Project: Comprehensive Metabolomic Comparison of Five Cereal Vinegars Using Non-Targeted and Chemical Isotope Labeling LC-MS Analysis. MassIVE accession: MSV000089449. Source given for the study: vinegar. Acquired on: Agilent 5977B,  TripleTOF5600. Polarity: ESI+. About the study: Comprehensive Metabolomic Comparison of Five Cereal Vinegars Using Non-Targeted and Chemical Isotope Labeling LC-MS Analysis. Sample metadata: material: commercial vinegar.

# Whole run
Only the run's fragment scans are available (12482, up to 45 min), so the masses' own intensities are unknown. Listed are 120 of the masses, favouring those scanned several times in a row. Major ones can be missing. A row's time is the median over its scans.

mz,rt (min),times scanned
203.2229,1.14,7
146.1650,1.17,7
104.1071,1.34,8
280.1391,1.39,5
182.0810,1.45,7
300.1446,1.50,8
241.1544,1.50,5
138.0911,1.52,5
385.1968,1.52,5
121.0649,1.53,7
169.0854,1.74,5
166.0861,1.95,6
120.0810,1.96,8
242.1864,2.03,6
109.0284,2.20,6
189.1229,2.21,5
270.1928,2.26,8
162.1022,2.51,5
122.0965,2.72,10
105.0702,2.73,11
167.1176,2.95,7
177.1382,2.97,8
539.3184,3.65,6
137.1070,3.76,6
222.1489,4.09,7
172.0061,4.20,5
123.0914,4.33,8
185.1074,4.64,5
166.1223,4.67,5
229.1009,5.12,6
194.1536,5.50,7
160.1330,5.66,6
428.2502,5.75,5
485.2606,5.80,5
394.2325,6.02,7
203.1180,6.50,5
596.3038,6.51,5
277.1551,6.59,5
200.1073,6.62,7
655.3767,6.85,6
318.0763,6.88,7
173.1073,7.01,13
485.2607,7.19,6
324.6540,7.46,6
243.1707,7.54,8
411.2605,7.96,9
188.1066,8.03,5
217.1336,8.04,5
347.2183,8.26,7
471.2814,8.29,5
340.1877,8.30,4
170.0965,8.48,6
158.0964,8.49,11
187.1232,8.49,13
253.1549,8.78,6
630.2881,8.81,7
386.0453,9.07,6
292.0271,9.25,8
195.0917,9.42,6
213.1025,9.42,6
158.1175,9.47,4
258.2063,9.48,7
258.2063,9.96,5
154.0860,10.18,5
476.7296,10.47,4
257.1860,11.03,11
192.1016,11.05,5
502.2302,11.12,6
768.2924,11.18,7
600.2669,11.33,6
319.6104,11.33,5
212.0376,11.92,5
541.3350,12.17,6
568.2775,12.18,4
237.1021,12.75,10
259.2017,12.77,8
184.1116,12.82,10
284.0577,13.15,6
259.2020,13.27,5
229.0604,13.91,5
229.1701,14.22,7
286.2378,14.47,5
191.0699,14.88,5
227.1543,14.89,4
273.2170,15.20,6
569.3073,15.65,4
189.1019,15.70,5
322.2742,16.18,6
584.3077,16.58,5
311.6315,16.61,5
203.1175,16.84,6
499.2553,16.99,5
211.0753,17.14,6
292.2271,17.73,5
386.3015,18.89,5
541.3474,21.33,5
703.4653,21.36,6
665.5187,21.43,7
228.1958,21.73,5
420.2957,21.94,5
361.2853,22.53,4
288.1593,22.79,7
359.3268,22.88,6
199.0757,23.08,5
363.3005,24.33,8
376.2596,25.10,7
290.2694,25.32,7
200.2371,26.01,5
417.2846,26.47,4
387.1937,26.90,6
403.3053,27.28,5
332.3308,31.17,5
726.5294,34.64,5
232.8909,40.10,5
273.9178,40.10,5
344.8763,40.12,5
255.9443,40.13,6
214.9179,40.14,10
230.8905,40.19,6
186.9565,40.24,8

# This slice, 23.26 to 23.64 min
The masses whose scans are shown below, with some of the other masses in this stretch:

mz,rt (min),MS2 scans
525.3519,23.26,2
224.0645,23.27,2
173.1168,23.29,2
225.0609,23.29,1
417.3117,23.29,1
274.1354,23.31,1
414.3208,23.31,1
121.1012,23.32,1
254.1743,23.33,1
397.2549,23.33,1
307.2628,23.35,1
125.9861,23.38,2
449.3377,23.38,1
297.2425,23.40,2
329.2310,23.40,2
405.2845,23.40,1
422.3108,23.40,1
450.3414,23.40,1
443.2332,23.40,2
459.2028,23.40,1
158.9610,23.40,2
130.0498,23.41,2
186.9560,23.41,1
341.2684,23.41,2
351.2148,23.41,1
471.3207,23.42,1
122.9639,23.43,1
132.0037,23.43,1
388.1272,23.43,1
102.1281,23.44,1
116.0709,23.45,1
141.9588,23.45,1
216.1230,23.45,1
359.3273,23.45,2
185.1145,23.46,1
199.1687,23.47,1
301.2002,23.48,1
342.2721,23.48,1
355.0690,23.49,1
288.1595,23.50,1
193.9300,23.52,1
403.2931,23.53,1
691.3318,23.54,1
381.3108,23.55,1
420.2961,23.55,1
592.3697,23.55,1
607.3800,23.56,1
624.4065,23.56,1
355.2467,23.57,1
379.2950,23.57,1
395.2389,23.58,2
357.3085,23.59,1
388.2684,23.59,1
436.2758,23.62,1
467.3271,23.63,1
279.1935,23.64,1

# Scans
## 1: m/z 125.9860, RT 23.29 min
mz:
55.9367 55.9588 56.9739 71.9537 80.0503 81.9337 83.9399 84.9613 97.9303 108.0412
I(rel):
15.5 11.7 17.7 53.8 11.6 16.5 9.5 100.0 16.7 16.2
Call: Likely inorganic or metal-containing ion. This scan alone may not settle the call. Estimated probability 0.76.

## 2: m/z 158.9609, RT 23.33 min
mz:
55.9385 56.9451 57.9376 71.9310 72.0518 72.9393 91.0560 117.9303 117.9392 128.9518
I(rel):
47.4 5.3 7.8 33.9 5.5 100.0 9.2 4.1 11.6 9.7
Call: Likely inorganic or metal-containing ion. Estimated probability 0.80.

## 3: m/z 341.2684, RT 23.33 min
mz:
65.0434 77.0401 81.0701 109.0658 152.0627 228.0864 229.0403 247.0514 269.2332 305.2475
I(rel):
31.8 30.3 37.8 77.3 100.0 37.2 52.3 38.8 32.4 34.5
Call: Precursor loses 2 H2O to 305.2475. Ion formula probably C20H37O4+.

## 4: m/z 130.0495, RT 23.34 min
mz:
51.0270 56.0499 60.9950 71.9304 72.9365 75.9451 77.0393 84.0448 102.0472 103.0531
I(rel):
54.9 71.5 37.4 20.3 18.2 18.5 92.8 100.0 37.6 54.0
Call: Precursor loses CH2O2 to 84.0448, C2H2O3 to 56.0499. Ion formula C5H8NO3+; adduct and structure open.

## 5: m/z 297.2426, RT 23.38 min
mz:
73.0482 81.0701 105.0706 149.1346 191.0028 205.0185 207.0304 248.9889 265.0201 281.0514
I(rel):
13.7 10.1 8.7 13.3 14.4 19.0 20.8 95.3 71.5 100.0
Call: Likely siloxane background ion. This scan alone may not settle the call. Estimated probability 0.93.

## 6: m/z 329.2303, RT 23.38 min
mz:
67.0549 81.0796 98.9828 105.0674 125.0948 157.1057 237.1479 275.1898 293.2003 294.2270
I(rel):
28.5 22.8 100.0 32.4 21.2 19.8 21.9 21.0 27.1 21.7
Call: Small ions: 67.0549 C5H7+. No confident formula. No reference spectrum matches.

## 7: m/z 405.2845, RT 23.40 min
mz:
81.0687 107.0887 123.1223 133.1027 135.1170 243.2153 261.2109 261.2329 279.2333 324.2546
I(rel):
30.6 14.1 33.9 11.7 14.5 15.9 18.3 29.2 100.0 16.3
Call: Small ions: 135.1170 C10H15+, 133.1027 C10H13+. No confident formula. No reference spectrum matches.

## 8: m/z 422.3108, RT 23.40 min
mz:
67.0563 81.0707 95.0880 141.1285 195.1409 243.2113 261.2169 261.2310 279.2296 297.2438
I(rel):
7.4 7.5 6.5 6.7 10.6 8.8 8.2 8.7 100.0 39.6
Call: Ion formula probably C21H44NO7+.

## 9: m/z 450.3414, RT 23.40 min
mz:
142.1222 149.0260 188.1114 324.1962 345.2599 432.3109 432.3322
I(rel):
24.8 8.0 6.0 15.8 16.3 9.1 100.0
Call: Precursor loses H2O to 432.3322. Formula candidates: C23H48NO7+ 0.89; C27H48NO2S+ 0.08. Top candidate: [M+H]+ of C23H47NO7. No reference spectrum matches.

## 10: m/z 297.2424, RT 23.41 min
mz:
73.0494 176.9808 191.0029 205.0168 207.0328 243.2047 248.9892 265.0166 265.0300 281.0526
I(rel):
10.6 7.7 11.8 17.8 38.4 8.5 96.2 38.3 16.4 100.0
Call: Likely siloxane background ion. Estimated probability 0.95.

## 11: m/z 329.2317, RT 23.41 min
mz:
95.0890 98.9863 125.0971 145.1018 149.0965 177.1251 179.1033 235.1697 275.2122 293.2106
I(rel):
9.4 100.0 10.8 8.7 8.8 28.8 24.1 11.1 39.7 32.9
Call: Precursor loses 2 H2O to 293.2106. Ion formula probably C18H33O5+. This spectrum alone may not be enough to confirm it. Some main peaks are unassigned, so the spectrum may be mixed.

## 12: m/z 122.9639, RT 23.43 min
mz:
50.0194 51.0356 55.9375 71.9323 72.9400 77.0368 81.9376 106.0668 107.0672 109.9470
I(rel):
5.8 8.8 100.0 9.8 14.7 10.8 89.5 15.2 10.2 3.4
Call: Likely inorganic or metal-containing ion. Estimated probability 0.80.

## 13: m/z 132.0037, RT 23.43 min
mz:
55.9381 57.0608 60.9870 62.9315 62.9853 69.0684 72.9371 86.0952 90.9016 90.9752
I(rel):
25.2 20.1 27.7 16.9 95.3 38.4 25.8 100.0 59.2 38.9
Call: Likely inorganic or metal-containing ion. Estimated probability 0.80.

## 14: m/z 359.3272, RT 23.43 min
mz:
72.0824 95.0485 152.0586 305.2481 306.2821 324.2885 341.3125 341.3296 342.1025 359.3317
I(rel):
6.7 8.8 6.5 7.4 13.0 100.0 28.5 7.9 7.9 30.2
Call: Formula candidates: C20H43N2O3+ 0.24. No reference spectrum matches.

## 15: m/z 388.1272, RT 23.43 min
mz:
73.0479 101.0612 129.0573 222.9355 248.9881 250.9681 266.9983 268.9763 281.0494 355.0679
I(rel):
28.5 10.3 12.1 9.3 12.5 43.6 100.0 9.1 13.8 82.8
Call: Small ions: 101.0612 C5H9O2+. No confident formula. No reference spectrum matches.

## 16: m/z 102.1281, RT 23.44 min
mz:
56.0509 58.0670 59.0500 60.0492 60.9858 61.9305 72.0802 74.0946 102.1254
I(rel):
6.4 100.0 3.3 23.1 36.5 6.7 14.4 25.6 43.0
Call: Ion formula probably C6H16N+. This spectrum alone may not be enough to confirm it. Some main peaks are unassigned, so the spectrum may be mixed.

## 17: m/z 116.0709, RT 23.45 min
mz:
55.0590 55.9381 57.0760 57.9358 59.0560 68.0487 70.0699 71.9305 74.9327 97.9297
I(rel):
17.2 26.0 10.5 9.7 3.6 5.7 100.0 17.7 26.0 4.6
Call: Ion formula C5H10NO2+; adduct and structure open. Some main peaks are unassigned, so the spectrum may be mixed.

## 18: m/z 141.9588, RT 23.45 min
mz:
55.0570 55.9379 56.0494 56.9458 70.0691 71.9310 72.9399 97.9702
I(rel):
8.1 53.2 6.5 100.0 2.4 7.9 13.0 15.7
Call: Likely inorganic or metal-containing ion. Estimated probability 0.80.

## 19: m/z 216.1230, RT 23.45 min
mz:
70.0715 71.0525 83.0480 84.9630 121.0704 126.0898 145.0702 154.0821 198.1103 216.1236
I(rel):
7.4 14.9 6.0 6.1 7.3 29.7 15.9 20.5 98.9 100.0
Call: Ion formula probably C10H18NO4+. This spectrum alone may not be enough to confirm it.

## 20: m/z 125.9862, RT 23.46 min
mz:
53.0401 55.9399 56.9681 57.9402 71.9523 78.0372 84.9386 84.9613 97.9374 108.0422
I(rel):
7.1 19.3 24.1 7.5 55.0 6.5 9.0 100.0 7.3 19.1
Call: Likely inorganic or metal-containing ion. Estimated probability 0.80.

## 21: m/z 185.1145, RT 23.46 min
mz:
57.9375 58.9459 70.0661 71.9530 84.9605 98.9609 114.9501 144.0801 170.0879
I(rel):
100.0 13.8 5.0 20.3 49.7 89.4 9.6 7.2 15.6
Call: Likely inorganic or metal-containing ion. Estimated probability 0.80.

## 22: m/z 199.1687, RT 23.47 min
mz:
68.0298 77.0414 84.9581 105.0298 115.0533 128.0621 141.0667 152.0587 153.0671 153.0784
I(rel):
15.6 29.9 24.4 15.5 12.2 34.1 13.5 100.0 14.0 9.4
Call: Ion formula probably C12H23O2+. Some main peaks are unassigned, so the spectrum may be mixed.

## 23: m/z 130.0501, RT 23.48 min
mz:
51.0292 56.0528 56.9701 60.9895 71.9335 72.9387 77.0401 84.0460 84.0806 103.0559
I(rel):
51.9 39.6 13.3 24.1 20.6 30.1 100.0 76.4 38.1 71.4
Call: Precursor loses CH2O2 to 84.0460. Ion formula C5H8NO3+; adduct and structure open.

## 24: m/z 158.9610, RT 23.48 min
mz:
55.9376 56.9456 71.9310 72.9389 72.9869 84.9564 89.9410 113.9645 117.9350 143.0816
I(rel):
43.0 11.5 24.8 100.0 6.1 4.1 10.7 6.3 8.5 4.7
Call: Likely inorganic or metal-containing ion. Estimated probability 0.80.

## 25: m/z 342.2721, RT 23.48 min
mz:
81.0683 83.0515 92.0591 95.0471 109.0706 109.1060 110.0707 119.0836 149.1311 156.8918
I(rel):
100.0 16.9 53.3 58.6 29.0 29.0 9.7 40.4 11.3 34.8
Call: Ion formula probably C20H37O4+. The selected precursor is its M+1 isotope peak.

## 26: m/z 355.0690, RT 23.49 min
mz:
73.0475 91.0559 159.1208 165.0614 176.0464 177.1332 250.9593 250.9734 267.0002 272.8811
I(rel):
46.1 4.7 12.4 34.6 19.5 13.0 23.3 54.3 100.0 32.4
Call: Likely siloxane background ion. Estimated probability 0.95.

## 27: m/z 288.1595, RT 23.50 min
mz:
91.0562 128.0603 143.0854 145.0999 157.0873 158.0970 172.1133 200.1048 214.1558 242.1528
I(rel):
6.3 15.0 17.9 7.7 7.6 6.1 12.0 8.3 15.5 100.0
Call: Small ions: 172.1133 C12H14N+, 158.0970 C11H12N+, 143.0854 C11H11+. No confident formula. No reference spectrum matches.

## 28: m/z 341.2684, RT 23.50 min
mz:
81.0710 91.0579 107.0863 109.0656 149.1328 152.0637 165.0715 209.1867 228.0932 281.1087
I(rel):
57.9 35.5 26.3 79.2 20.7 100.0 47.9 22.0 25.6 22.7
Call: Ion formula probably C20H37O4+.

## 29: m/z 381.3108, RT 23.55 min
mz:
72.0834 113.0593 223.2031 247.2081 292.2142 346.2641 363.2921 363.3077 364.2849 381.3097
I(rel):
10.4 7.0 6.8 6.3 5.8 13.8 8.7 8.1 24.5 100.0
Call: Precursor loses NH3 to 364.2849. Ion formula probably C22H41N2O3+.

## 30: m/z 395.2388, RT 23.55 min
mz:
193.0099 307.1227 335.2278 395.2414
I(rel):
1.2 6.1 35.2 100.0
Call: Ion formula probably C20H36NaO6+. This scan alone may not settle the call.

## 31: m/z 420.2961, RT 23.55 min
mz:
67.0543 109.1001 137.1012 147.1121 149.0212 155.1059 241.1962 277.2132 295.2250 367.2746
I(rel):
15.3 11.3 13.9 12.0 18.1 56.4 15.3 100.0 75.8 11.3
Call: Small ions: 147.1121 C6H15N2O2+, 67.0543 C5H7+. No confident formula. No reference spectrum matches.

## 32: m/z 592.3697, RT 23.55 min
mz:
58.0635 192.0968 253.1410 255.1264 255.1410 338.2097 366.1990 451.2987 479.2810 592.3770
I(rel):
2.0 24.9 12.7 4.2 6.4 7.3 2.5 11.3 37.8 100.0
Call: [M+H]+ of C30H49N5O7; probably Roseotoxin B, C=CCC1OC(=O)CCN=C(O)C(C)N(C)C(=O)C(C(C)C)N(C)C(=O)C(C(C)CC)N=C(O)C2C(C)CCN2C1=O or a near isomer. Estimated probability 0.80. Class: Peptidomimetics.

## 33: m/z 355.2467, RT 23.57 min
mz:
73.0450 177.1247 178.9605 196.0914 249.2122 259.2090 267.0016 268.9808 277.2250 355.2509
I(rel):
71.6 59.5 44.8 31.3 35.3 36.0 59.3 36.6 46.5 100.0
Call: Ion formula probably C20H35O5+. This scan alone may not settle the call. Some main peaks are unassigned, so the spectrum may be mixed.

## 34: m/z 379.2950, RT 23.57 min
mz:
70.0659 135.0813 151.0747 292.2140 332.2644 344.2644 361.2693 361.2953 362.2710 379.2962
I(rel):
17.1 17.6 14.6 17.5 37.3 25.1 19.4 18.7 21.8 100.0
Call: Precursor loses NH3 to 362.2710. Small ions: 135.0813 C9H11O+, 70.0659 C4H8N+. No confident formula. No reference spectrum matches.

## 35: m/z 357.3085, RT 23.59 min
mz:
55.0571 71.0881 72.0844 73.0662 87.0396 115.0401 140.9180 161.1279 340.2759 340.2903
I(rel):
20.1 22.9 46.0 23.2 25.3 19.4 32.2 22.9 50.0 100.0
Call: Small ions: 115.0401 C5H7O3+, 73.0662 C4H9O+. No confident formula. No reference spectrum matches.

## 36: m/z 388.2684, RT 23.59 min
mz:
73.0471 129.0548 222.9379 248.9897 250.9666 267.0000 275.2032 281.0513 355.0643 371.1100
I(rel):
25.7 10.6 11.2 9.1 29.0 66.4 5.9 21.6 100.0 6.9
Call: Likely siloxane background ion. Estimated probability 0.95.

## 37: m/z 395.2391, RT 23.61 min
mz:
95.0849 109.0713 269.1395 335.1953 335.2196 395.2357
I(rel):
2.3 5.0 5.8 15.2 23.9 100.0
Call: Precursor loses C2H4O2 to 335.2196. Formula candidates: C17H35N2O8+ 0.13. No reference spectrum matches.

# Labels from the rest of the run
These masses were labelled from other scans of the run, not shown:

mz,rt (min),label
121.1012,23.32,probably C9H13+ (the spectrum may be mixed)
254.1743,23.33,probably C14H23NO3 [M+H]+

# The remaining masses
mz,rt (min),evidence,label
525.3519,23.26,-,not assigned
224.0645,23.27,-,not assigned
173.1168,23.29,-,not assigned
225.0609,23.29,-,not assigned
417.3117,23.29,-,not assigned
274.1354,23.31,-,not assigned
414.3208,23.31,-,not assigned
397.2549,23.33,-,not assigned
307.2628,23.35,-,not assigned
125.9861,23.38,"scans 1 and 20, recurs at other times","probably an inorganic or metal-containing ion (perhaps background, or a peak's tail)"
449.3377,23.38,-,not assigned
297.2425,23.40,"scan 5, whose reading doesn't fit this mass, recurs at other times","not assigned (perhaps background, or a peak's tail)"
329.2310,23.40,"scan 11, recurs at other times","tentatively C18H33O5+ (the spectrum may be mixed) (perhaps background, or a peak's tail)"
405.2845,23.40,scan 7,not assigned
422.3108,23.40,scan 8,tentatively C21H44NO7+
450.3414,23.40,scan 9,not assigned
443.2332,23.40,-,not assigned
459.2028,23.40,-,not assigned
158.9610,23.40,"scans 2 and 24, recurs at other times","probably an inorganic or metal-containing ion (perhaps background, or a peak's tail)"
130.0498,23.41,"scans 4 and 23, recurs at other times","probably C5H8NO3+ (perhaps background, or a peak's tail)"
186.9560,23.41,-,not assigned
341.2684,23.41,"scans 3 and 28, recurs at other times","tentatively C20H37O4+ (perhaps background, or a peak's tail)"
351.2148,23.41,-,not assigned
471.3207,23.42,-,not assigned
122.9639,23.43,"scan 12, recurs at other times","probably an inorganic or metal-containing ion (perhaps background, or a peak's tail)"
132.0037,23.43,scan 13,probably an inorganic or metal-containing ion
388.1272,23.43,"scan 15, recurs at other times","not assigned (perhaps background, or a peak's tail)"
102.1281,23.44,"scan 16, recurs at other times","tentatively C6H16N+ (the spectrum may be mixed) (perhaps background, or a peak's tail)"
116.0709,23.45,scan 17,probably C5H10NO2+ (the spectrum may be mixed)
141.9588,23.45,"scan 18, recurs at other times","probably an inorganic or metal-containing ion (perhaps background, or a peak's tail)"
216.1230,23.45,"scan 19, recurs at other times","tentatively C10H18NO4+ (perhaps background, or a peak's tail)"
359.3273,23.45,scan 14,not assigned
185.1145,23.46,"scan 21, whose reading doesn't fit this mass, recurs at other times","not assigned (perhaps background, or a peak's tail)"
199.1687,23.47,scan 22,tentatively C12H23O2+ (the spectrum may be mixed)
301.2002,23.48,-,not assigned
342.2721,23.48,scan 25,perhaps an isotope peak of C20H37O4+
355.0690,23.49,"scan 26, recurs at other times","probably a siloxane background ion (perhaps background, or a peak's tail)"
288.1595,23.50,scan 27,not assigned
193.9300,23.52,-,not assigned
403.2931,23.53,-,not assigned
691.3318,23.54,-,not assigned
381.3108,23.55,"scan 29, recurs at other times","tentatively C22H41N2O3+ (perhaps background, or a peak's tail)"
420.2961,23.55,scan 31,not assigned
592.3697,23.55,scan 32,"likely Roseotoxin B or an isomer, C30H49N5O7 [M+H]+"
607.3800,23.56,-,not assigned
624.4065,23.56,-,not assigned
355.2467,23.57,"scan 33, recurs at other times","tentatively C20H35O5+ (the spectrum may be mixed) (perhaps background, or a peak's tail)"
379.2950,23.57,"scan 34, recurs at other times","not assigned (perhaps background, or a peak's tail)"
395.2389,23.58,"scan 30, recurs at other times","tentatively C20H36NaO6+ (perhaps background, or a peak's tail)"
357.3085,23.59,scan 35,not assigned
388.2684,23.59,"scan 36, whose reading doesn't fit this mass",not assigned
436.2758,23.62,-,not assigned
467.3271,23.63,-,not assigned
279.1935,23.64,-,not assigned